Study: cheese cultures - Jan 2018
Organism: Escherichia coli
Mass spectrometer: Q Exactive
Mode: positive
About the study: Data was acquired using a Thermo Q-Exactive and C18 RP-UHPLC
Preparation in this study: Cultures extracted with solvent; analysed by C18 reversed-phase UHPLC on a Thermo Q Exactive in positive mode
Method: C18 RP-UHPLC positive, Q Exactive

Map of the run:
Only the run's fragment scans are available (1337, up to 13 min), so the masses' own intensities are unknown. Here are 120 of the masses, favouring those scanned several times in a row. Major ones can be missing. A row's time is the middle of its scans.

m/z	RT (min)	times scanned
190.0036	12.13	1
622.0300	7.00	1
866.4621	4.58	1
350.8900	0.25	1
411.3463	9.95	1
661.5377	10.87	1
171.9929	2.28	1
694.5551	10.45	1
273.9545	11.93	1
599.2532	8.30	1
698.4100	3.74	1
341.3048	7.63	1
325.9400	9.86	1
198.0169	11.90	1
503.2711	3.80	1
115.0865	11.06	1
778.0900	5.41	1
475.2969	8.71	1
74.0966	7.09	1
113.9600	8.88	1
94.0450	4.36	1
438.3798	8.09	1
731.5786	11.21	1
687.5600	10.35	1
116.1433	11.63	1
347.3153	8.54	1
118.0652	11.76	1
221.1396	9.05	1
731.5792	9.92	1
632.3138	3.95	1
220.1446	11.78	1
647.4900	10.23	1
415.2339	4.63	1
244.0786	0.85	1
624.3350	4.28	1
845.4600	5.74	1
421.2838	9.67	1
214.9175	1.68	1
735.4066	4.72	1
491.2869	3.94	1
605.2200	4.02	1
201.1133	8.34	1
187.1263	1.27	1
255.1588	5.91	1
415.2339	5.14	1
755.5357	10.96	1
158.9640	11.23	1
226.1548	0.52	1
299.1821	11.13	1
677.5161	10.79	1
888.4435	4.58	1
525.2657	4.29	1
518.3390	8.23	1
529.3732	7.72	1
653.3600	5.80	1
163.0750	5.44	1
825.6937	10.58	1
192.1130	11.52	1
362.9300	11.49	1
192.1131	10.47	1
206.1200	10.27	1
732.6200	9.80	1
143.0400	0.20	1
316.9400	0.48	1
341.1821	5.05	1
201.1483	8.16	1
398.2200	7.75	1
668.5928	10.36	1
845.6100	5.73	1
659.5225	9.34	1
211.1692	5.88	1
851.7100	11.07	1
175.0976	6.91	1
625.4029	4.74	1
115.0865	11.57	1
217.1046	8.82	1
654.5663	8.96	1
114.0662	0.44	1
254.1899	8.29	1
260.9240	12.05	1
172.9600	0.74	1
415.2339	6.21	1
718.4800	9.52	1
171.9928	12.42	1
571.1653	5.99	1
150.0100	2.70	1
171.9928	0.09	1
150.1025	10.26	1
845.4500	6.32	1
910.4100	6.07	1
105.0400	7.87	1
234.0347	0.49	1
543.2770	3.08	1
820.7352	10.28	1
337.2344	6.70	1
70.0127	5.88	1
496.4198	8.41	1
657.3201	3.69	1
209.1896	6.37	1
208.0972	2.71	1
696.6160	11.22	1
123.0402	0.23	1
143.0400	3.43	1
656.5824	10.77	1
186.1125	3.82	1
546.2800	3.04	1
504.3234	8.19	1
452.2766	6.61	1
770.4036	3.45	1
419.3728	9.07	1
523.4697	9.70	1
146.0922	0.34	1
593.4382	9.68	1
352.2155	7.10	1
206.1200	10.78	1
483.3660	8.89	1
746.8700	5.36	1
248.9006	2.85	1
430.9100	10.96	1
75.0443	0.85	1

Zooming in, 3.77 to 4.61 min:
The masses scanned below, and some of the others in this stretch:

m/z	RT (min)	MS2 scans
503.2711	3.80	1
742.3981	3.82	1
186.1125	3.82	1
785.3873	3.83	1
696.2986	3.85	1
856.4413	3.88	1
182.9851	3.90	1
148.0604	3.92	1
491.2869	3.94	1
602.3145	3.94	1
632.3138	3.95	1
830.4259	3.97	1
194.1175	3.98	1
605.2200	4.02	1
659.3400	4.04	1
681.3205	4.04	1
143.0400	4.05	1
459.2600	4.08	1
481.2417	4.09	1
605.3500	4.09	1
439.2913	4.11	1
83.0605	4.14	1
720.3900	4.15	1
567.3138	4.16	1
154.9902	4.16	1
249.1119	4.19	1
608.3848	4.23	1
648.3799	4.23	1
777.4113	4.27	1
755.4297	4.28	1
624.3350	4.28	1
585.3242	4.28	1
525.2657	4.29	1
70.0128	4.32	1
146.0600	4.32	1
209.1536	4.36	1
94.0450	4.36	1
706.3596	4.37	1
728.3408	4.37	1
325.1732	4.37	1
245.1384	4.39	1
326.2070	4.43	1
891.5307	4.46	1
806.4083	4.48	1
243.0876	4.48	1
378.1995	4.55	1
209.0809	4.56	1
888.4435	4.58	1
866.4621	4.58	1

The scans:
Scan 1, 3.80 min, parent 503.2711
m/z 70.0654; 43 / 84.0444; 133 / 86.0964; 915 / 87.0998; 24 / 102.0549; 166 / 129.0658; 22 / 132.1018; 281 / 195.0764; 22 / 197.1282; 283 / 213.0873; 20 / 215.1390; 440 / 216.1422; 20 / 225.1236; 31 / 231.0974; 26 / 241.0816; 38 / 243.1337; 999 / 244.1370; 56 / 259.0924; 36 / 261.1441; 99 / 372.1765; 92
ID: Tentatively CC(C)CC(N)C(=O)NC(CCC(=O)O)C(=O)NC(CCC(=O)O)C(=O)NC(CC(C)C)C(=O)O or a related isomer (C22H38N4O9, [M+H]+). Class: Polypeptides.
Chance of each structure for C22H38N4O9 [M+H]+:
  CC(C)CC(N)C(=O)NC(CCC(=O)O)C(=O)NC(CCC(=O)O)C(=O)NC(CC(C)C)C(=O)O 34%
  none of these 66%
Annotated peaks:
  372.1765 C16H26N3O7+ loss of C6H13NO2
  261.1441 C11H21N2O5+
  243.1337 C11H19N2O4+
  215.1390 C10H19N2O3+
  197.1282 C10H17N2O2+
  132.1018 C6H14NO2+
  102.0549 C4H8NO2+
  86.0964 C5H12N+
  84.0444 C4H6NO+
  70.0654 C4H8N+

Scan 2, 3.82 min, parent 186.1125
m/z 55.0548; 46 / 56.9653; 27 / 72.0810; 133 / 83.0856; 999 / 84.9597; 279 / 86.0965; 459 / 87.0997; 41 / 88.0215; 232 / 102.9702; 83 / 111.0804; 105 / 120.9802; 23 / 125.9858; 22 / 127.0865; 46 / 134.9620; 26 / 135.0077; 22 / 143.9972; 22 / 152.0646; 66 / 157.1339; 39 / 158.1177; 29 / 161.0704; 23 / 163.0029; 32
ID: Likely formula C9H15NO3 ([M+H]+, ion C9H16NO3+).
Annotated peaks:
  111.0804 C7H11O+ loss of C2H5NO2
  86.0965 C5H12N+ loss of C4H4O3
  83.0856 C6H11+ loss of C3H5NO3
  72.0810 C4H10N+ loss of C5H6O3
  55.0548 C4H7+ loss of C5H9NO3

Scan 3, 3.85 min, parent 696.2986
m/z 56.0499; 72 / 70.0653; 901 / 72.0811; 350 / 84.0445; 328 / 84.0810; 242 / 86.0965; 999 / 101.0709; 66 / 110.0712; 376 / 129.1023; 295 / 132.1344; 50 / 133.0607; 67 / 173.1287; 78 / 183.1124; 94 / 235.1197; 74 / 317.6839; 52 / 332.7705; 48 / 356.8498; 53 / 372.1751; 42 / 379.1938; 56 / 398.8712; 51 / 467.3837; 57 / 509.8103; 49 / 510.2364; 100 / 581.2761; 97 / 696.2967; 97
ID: Likely formula C28H47N7O10S ([M+Na]+, ion C28H47N7NaO10S+). This ion alone may not settle the call.
Annotated peaks:
  696.2967 C28H47N7NaO10S+ precursor
  581.2761 C26H41N6O7S+ loss of C2H6NNaO3
  183.1124 C9H15N2O2+
  173.1287 C8H17N2O2+
  133.0607 C4H9N2O3+
  129.1023 C6H13N2O+
  110.0712 C5H8N3+
  101.0709 C4H9N2O+
  86.0965 C5H12N+
  84.0810 C5H10N+
  84.0445 C4H6NO+
  72.0811 C4H10N+
  70.0653 C4H8N+
  56.0499 C3H6N+

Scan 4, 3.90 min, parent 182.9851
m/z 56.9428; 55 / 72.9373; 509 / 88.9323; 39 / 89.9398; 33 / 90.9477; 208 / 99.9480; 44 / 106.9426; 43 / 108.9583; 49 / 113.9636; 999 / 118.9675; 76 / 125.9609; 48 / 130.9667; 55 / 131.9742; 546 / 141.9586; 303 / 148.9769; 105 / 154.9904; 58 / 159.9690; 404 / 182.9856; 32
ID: Likely inorganic or metal-containing ion.

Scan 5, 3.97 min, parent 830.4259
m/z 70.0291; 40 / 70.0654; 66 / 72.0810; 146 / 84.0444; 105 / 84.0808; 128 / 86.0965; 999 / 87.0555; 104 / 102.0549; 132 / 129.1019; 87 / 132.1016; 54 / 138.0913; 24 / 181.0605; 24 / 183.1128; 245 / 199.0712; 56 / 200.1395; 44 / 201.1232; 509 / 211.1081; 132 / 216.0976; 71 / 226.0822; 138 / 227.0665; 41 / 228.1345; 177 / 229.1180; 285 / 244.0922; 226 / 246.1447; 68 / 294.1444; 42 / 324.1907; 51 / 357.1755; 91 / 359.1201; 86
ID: Tentative composition C35H60N9O14+.
Annotated peaks:
  324.1907 C16H26N3O4+
  294.1444 C14H20N3O4+
  246.1447 C10H20N3O4+
  244.0922 C9H14N3O5+
  229.1180 C10H17N2O4+
  228.1345 C10H18N3O3+
  226.0822 C9H12N3O4+
  216.0976 C8H14N3O4+
  211.1081 C10H15N2O3+
  201.1232 C9H17N2O3+
  200.1395 C9H18N3O2+
  199.0712 C8H11N2O4+
  183.1128 C9H15N2O2+
  132.1016 C6H14NO2+
  129.1019 C6H13N2O+
  102.0549 C4H8NO2+
  87.0555 C3H7N2O+
  86.0965 C5H12N+
  84.0808 C5H10N+
  84.0444 C4H6NO+
  72.0810 C4H10N+
  70.0654 C4H8N+
  70.0291 C3H4NO+

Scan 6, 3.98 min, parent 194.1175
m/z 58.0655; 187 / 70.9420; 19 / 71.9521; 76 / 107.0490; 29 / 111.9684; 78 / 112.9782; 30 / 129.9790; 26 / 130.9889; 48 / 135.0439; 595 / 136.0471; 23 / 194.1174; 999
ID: Likely formula C11H16NO2 ([M]+, ion C11H16NO2+).
Chance of each structure for C11H16NO2 [M]+:
  (4-carboxyphenyl)methyl-trimethylazanium, C[N+](C)(C)Cc1ccc(C(=O)O)cc1 48%
  (3-carboxyphenyl)methyl-trimethylazanium, C[N+](C)(C)Cc1cccc(C(=O)O)c1 3%
  none of these 49%
Annotated peaks:
  194.1174 C11H16NO2+ precursor
  135.0439 C8H7O2+ loss of C3H9N
  107.0490 C7H7O+ loss of C4H9NO
  58.0655 C3H8N+ loss of C8H8O2

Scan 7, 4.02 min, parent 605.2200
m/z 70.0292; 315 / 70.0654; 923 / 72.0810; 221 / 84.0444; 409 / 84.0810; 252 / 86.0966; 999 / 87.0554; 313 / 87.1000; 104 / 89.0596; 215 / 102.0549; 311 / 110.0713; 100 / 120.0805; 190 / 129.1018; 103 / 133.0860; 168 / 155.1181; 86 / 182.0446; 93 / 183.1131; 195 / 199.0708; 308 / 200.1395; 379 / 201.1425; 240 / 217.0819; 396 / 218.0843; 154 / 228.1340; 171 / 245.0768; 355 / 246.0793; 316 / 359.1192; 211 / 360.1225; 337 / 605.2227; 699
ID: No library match. No confident formula. Fragments with one fitting formula: 155.1181 C8H15N2O+, 133.0860 C6H13O3+, 120.0805 C8H10N+, 110.0713 C5H8N3+, 102.0549 C4H8NO2+, 89.0596 C4H9O2+, 87.0554 C3H7N2O+, 86.0966 C5H12N+, 84.0810 C5H10N+, 84.0444 C4H6NO+, 72.0810 C4H10N+, 70.0654 C4H8N+, 70.0292 C3H4NO+.

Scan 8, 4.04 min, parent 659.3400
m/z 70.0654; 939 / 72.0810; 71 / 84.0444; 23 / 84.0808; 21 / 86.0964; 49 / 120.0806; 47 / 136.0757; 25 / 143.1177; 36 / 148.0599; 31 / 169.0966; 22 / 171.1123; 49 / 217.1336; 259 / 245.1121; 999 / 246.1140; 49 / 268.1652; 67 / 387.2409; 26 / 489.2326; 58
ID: Likely CC(NC(=O)C(N)C(C)C)C(=O)N1CCCC1C(=O)NC(Cc1ccccc1)C(=O)N1CCCC1C(=O)NC(CCC(=O)O)C(=O)O or a close isomer (C32H46N6O9, [M+H]+). Class: Carboxylic acids and derivatives.
Annotated peaks:
  489.2326 C24H33N4O7+ loss of C8H14N2O2
  268.1652 C13H22N3O3+
  245.1121 C10H17N2O5+
  217.1336 C13H17N2O+
  171.1123 C8H15N2O2+
  120.0806 C8H10N+
  86.0964 C5H12N+
  72.0810 C4H10N+
  70.0654 C4H8N+

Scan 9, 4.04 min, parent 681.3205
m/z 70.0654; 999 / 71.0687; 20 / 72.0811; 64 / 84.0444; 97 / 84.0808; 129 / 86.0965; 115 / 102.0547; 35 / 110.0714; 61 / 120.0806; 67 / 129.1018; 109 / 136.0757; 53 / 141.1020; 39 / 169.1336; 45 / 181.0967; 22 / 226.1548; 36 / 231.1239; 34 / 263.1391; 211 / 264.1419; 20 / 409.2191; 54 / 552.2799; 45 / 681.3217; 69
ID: Elutes with scan 8, and the two masses fit one molecule, C32H46N6O9, as [M+H]+ there and [M+Na]+ here. Tentatively CC(NC(=O)C(N)C(C)C)C(=O)N1CCCC1C(=O)NC(Cc1ccccc1)C(=O)N1CCCC1C(=O)NC(CCC(=O)O)C(=O)O or a related isomer (C32H46N6O9, [M+Na]+). This ion alone may not settle the call.
Annotated peaks:
  681.3217 C32H46N6NaO9+ precursor
  552.2799 C27H39N5NaO6+ loss of C5H7NO3
  263.1391 C14H19N2O3+
  169.1336 C9H17N2O+
  136.0757 C8H10NO+
  129.1018 C6H13N2O+
  120.0806 C8H10N+
  110.0714 C5H8N3+
  86.0965 C5H12N+
  84.0808 C5H10N+
  84.0444 C4H6NO+
  72.0811 C4H10N+
  70.0654 C4H8N+

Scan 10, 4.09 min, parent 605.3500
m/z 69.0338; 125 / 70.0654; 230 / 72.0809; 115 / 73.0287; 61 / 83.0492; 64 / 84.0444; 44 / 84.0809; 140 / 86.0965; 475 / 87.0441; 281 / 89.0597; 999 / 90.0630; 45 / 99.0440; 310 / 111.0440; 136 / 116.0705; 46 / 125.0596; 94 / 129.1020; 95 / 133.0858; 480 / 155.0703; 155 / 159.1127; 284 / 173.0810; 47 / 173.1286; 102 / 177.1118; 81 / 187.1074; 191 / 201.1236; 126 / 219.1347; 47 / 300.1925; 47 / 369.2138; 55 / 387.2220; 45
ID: Tentative composition C26H49N6O10+.
Annotated peaks:
  369.2138 C17H29N4O5+
  300.1925 C14H26N3O4+
  201.1236 C9H17N2O3+
  187.1074 C8H15N2O3+
  177.1118 C8H17O4+
  173.1286 C8H17N2O2+
  173.0810 C8H13O4+
  159.1127 C7H15N2O2+
  155.0703 C8H11O3+
  133.0858 C6H13O3+
  129.1020 C6H13N2O+
  125.0596 C7H9O2+
  116.0705 C5H10NO2+
  111.0440 C6H7O2+
  99.0440 C5H7O2+
  89.0597 C4H9O2+
  87.0441 C4H7O2+
  86.0965 C5H12N+
  84.0809 C5H10N+
  84.0444 C4H6NO+
  83.0492 C5H7O+
  73.0287 C3H5O2+
  72.0809 C4H10N+
  70.0654 C4H8N+
  69.0338 C4H5O+

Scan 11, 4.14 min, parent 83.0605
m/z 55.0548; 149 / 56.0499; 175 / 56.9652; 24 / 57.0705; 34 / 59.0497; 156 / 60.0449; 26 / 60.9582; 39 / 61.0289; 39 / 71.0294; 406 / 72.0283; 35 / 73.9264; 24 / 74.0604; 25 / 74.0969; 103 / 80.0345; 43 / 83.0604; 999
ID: Ion formula C4H7N2+; adduct and structure open. This scan alone may not settle the call.

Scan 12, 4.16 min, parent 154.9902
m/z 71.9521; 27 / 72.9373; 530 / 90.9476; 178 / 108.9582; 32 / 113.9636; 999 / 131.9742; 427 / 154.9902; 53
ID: Likely inorganic or metal-containing ion.

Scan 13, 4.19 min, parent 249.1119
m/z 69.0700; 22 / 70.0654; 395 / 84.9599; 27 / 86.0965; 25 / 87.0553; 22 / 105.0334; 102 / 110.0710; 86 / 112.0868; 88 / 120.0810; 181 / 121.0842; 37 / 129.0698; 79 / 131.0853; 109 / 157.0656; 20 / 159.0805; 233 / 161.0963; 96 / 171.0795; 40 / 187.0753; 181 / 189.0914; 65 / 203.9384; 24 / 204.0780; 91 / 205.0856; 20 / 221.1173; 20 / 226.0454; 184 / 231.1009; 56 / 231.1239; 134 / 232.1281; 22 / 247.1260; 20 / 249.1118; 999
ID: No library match. No confident formula. Precursor loses H2O to 231.1009, C2H4O2 to 189.0914. Fragments with one fitting formula: 131.0853 C10H11+, 129.0698 C10H9+, 120.0810 C8H10N+, 112.0868 C5H10N3+, 110.0710 C5H8N3+, 87.0553 C3H7N2O+, 86.0965 C5H12N+, 70.0654 C4H8N+, 69.0700 C5H9+.

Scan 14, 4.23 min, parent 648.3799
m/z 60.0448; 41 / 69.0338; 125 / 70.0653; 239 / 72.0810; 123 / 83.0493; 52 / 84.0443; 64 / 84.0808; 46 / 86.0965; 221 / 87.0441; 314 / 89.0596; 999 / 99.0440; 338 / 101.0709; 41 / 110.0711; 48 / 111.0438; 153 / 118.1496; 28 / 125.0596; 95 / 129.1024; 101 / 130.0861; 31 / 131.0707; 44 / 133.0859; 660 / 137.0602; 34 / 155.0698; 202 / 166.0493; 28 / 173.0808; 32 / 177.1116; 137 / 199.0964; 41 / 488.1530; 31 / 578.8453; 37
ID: Tentative composition C28H58NO15+.
Annotated peaks:
  199.0964 C10H15O4+
  177.1116 C8H17O4+
  155.0698 C8H11O3+
  133.0859 C6H13O3+
  131.0707 C6H11O3+
  125.0596 C7H9O2+
  111.0438 C6H7O2+
  99.0440 C5H7O2+
  89.0596 C4H9O2+
  87.0441 C4H7O2+
  83.0493 C5H7O+
  69.0338 C4H5O+

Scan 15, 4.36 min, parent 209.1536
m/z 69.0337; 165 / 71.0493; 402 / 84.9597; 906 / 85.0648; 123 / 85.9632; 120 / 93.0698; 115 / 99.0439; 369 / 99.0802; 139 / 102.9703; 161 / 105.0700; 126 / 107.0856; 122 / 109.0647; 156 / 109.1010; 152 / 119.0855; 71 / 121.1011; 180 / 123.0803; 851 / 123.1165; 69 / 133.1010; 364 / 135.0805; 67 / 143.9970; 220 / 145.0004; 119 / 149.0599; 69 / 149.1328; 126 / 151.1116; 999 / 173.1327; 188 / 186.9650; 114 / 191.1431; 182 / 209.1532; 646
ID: Likely formula C13H20O2 ([M+H]+, ion C13H21O2+).
Chance of each structure for C13H20O2 [M+H]+:
  CC(=O)C=CC12OC1(C)CCCC2(C)C 10%
  CC(=O)C=CC1C(C)=CC(O)CC1(C)C 6%
  none of these 84%
Annotated peaks:
  209.1532 C13H21O2+ precursor
  191.1431 C13H19O+ loss of H2O
  173.1327 C13H17+ loss of 2 H2O
  151.1116 C10H15O+ loss of C3H6O
  149.1328 C11H17+ loss of C2H4O2
  135.0805 C9H11O+ loss of C4H10O
  133.1010 C10H13+ loss of C3H8O2
  123.1165 C9H15+ loss of C4H6O2
  123.0803 C8H11O+ loss of C5H10O
  121.1011 C9H13+ loss of C4H8O2
  119.0855 C9H11+ loss of C4H10O2
  109.1010 C8H13+ loss of C5H8O2
  109.0647 C7H9O+ loss of C6H12O
  107.0856 C8H11+ loss of C5H10O2
  105.0700 C8H9+ loss of C5H12O2
  99.0802 C6H11O+ loss of C7H10O
  99.0439 C5H7O2+ loss of C8H14
  93.0698 C7H9+ loss of C6H12O2
  85.0648 C5H9O+ loss of C8H12O
  71.0493 C4H7O+ loss of C9H14O
  69.0337 C4H5O+ loss of C9H16O

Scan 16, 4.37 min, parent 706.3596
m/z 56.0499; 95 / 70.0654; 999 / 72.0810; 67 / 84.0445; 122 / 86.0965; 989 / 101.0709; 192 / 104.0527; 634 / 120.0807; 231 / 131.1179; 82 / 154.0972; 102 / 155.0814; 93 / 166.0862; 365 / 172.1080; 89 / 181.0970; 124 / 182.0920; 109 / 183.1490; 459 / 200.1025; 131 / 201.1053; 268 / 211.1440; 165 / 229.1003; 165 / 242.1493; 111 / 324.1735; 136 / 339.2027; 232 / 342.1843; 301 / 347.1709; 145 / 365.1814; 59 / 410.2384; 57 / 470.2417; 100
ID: Likely CCC(C)C(NC(=O)C1CCCN1C(=O)C(N)CCSC)C(=O)NC(CCC(N)=O)C(=O)NC(C)C(=O)NC(Cc1ccccc1)C(=O)O or a close isomer (C33H51N7O8S, [M+H]+). Class: Polypeptides.
Annotated peaks:
  470.2417 C21H36N5O5S+
  365.1814 C17H25N4O5+
  242.1493 C11H20N3O3+
  211.1440 C11H19N2O2+
  201.1053 C9H17N2OS+
  200.1025 C8H14N3O3+
  183.1490 C10H19N2O+
  182.0920 C8H12N3O2+
  181.0970 C9H13N2O2+
  172.1080 C7H14N3O2+
  155.0814 C7H11N2O2+
  154.0972 C7H12N3O+
  131.1179 C6H15N2O+
  120.0807 C8H10N+
  104.0527 C4H10NS+
  101.0709 C4H9N2O+
  86.0965 C5H12N+
  84.0445 C4H6NO+
  72.0810 C4H10N+
  70.0654 C4H8N+
  56.0499 C3H6N+

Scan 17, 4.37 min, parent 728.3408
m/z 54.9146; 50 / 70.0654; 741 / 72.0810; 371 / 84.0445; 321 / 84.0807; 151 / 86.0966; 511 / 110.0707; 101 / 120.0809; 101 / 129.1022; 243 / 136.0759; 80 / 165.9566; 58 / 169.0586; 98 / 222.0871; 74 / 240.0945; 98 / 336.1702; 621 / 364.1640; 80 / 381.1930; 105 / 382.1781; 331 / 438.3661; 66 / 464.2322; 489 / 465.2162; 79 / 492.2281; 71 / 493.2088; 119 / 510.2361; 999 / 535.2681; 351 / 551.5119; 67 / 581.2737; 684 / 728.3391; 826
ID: Appears at about the same time as scan 16, and together they fit one molecule, C33H51N7O8S, as [M+H]+ there and [M+Na]+ here. Tentatively CCC(C)C(NC(=O)C1CCCN1C(=O)C(N)CCSC)C(=O)NC(CCC(N)=O)C(=O)NC(C)C(=O)NC(Cc1ccccc1)C(=O)O or a related isomer (C33H51N7O8S, [M+Na]+). Class: Polypeptides. This ion alone may not settle the call.
Annotated peaks:
  728.3391 C33H51N7NaO8S+ precursor
  222.0871 C10H12N3O3+
  169.0586 C5H10N2NaO3+
  165.9566 C4HNNaO3S+
  136.0759 C8H10NO+
  129.1022 C6H13N2O+
  120.0809 C8H10N+
  110.0707 C5H8N3+
  86.0966 C5H12N+
  84.0807 C5H10N+
  84.0445 C4H6NO+
  72.0810 C4H10N+
  70.0654 C4H8N+

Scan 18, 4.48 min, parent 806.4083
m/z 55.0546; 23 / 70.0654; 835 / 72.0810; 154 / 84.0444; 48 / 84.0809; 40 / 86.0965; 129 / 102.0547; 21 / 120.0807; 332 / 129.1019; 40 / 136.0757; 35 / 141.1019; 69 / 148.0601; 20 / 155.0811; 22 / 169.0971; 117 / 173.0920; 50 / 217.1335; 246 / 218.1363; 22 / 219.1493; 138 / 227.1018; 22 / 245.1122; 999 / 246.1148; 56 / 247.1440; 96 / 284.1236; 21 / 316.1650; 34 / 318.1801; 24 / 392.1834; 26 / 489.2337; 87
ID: Likely CC(NC(=O)C(NC(=O)C(N)Cc1ccccc1)C(C)C)C(=O)N1CCCC1C(=O)NC(Cc1ccccc1)C(=O)N1CCCC1C(=O)NC(CCC(=O)O)C(=O)O or a close isomer (C41H55N7O10, [M+H]+). Class: Carboxylic acids and derivatives.
Annotated peaks:
  489.2337 C24H33N4O7+
  247.1440 C14H19N2O2+
  245.1122 C10H17N2O5+
  219.1493 C13H19N2O+
  217.1335 C13H17N2O+
  173.0920 C7H13N2O3+
  169.0971 C8H13N2O2+
  141.1019 C7H13N2O+
  129.1019 C6H13N2O+
  120.0807 C8H10N+
  86.0965 C5H12N+
  84.0809 C5H10N+
  84.0444 C4H6NO+
  72.0810 C4H10N+
  70.0654 C4H8N+

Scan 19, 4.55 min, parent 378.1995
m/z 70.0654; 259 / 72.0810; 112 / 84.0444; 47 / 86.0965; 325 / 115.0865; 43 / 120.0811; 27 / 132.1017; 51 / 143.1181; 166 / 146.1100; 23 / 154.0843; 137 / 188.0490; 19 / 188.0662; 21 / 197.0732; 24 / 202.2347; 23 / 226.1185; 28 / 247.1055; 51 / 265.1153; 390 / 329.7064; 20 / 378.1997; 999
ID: Likely formula C17H29N3O5 ([M+Na]+, ion C17H29N3NaO5+). This scan alone may not settle the call.
Annotated peaks:
  378.1997 C17H29N3NaO5+ precursor
  265.1153 C11H18N2NaO4+ loss of C6H11NO
  247.1055 C11H16N2NaO3+ loss of C6H13NO2
  226.1185 C10H16N3O3+ loss of C7H13NaO2
  188.0662 C6H10N3O4+ loss of C11H19NaO
  154.0843 C6H13NNaO2+
  143.1181 C7H15N2O+
  132.1017 C6H14NO2+
  120.0811 C8H10N+
  115.0865 C5H11N2O+
  86.0965 C5H12N+
  84.0444 C4H6NO+
  72.0810 C4H10N+
  70.0654 C4H8N+

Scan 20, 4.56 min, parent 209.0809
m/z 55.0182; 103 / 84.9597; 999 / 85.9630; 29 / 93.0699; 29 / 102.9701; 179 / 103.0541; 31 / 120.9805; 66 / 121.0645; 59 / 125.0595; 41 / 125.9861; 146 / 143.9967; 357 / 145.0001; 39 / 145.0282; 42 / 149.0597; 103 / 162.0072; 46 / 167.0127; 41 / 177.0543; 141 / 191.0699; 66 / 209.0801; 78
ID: Tentative composition C11H13O4+. The call may need more than this one scan. Some main peaks are unassigned, so the spectrum may be mixed.

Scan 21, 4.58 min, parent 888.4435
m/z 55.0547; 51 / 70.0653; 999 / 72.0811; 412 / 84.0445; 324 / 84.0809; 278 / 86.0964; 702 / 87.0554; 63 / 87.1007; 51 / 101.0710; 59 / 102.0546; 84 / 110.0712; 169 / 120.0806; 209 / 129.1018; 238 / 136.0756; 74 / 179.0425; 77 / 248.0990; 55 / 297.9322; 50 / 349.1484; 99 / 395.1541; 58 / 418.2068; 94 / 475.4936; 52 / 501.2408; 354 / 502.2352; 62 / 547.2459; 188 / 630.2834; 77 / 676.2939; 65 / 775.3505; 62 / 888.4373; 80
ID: Likely formula C39H63N9O13 ([M+Na]+, ion C39H63N9NaO13+). Class: Polypeptides. This ion alone may not settle the call.
Annotated peaks:
  888.4373 C39H63N9NaO13+ precursor
  136.0756 C8H10NO+
  129.1018 C6H13N2O+
  120.0806 C8H10N+
  110.0712 C5H8N3+
  102.0546 C4H8NO2+
  101.0710 C4H9N2O+
  87.0554 C3H7N2O+
  86.0964 C5H12N+
  84.0809 C5H10N+
  84.0445 C4H6NO+
  72.0811 C4H10N+
  70.0653 C4H8N+
  55.0547 C4H7+

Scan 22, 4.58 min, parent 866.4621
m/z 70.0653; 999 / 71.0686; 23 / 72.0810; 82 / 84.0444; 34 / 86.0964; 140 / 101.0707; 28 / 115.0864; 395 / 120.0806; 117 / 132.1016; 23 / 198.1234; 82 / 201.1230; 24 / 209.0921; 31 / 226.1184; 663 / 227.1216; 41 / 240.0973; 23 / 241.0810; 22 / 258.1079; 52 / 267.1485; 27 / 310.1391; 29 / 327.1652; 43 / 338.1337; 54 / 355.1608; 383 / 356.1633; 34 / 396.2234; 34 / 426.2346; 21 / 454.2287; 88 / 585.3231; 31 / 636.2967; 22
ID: Appears at about the same time as scan 21, and the two masses fit one molecule, C39H63N9O13, as [M+Na]+ there and [M+H]+ here. So this ion is probably C39H64N9O13+.
Annotated peaks:
  338.1337 C15H20N3O6+
  258.1079 C10H16N3O5+
  226.1184 C10H16N3O3+
  198.1234 C9H16N3O2+
  120.0806 C8H10N+
  115.0864 C5H11N2O+
  86.0964 C5H12N+
  72.0810 C4H10N+
  70.0653 C4H8N+

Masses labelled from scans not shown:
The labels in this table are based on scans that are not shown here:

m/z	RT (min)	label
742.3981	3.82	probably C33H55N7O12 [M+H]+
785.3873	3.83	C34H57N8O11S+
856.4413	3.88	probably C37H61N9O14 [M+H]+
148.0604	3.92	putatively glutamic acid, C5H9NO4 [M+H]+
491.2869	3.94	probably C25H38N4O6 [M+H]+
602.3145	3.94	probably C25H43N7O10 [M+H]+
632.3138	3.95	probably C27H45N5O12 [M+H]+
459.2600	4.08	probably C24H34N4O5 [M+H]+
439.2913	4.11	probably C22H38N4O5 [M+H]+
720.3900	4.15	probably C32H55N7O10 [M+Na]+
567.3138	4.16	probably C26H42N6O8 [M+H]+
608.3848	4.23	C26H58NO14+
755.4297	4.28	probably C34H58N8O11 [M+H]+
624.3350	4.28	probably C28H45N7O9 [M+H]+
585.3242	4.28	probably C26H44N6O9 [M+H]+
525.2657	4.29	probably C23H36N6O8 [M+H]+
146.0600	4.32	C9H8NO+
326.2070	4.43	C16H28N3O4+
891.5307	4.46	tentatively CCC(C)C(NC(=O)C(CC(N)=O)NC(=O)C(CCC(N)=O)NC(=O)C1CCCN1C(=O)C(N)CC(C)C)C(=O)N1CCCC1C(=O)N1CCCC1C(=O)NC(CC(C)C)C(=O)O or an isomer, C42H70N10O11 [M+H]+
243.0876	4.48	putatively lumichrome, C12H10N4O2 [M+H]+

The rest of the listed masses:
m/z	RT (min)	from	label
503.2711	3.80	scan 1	tentatively CC(C)CC(N)C(=O)NC(CCC(=O)O)C(=O)NC(CCC(=O)O)C(=O)NC(CC(C)C)C(=O)O or an isomer, C22H38N4O9 [M+H]+
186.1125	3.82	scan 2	probably C9H15NO3 [M+H]+
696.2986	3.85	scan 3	probably C28H47N7O10S [M+Na]+
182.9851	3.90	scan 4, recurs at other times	probably an inorganic or metal-containing ion (perhaps background, or a peak's tail)
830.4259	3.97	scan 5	tentatively C35H60N9O14+
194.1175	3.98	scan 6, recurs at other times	probably C11H16NO2 [M]+ (perhaps background, or a peak's tail)
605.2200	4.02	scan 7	unknown
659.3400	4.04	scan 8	likely CC(NC(=O)C(N)C(C)C)C(=O)N1CCCC1C(=O)NC(Cc1ccccc1)C(=O)N1CCCC1C(=O)NC(CCC(=O)O)C(=O)O or an isomer, C32H46N6O9 [M+H]+
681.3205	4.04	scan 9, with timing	probably [M+Na]+ of the molecule that gives 659.3400 (C32H46N6O9)
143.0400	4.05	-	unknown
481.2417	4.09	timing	probably [M+Na]+ of the molecule that gives 459.2600 (C24H34N4O5)
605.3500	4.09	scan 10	tentatively C26H49N6O10+
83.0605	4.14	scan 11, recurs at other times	probably C4H7N2+ (perhaps background, or a peak's tail)
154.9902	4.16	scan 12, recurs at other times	probably an inorganic or metal-containing ion (perhaps background, or a peak's tail)
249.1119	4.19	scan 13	unknown
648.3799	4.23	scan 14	tentatively C28H58NO15+
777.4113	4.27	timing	probably [M+Na]+ of the molecule that gives 755.4297 (C34H58N8O11)
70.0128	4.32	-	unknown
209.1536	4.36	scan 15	probably C13H20O2 [M+H]+
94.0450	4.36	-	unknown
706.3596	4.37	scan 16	likely CCC(C)C(NC(=O)C1CCCN1C(=O)C(N)CCSC)C(=O)NC(CCC(N)=O)C(=O)NC(C)C(=O)NC(Cc1ccccc1)C(=O)O or an isomer, C33H51N7O8S [M+H]+
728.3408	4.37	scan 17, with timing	probably [M+Na]+ of the molecule that gives 706.3596 (C33H51N7O8S)
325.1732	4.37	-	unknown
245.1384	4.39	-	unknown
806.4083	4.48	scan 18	likely CC(NC(=O)C(NC(=O)C(N)Cc1ccccc1)C(C)C)C(=O)N1CCCC1C(=O)NC(Cc1ccccc1)C(=O)N1CCCC1C(=O)NC(CCC(=O)O)C(=O)O or an isomer, C41H55N7O10 [M+H]+
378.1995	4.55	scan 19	probably C17H29N3O5 [M+Na]+
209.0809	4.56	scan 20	tentatively C11H13O4+ (the spectrum may be mixed)
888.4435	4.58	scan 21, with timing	probably [M+Na]+ of the molecule that gives 866.4621 (C39H63N9O13)
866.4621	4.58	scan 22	probably C39H63N9O13 [M+H]+

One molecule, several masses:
- At 4.04 min, 2 masses probably come from one molecule, likely CC(NC(=O)C(N)C(C)C)C(=O)N1CCCC1C(=O)NC(Cc1ccccc1)C(=O)N1CCCC1C(=O)NC(CCC(=O)O)C(=O)O or an isomer (C32H46N6O9): 659.3400 [M+H]+ and 681.3205 [M+Na]+.
- At 4.08 min, 2 masses probably come from one molecule, C24H34N4O5: 459.2600 [M+H]+ and 481.2417 [M+Na]+.
- At 4.28 min, 2 masses probably come from one molecule, C34H58N8O11: 755.4297 [M+H]+ and 777.4113 [M+Na]+.
- At 4.37 min, 2 masses probably come from one molecule, likely CCC(C)C(NC(=O)C1CCCN1C(=O)C(N)CCSC)C(=O)NC(CCC(N)=O)C(=O)NC(C)C(=O)NC(Cc1ccccc1)C(=O)O or an isomer (C33H51N7O8S): 706.3596 [M+H]+ and 728.3408 [M+Na]+.
- At 4.58 min, 2 masses probably come from one molecule, C39H63N9O13: 866.4621 [M+H]+ and 888.4435 [M+Na]+.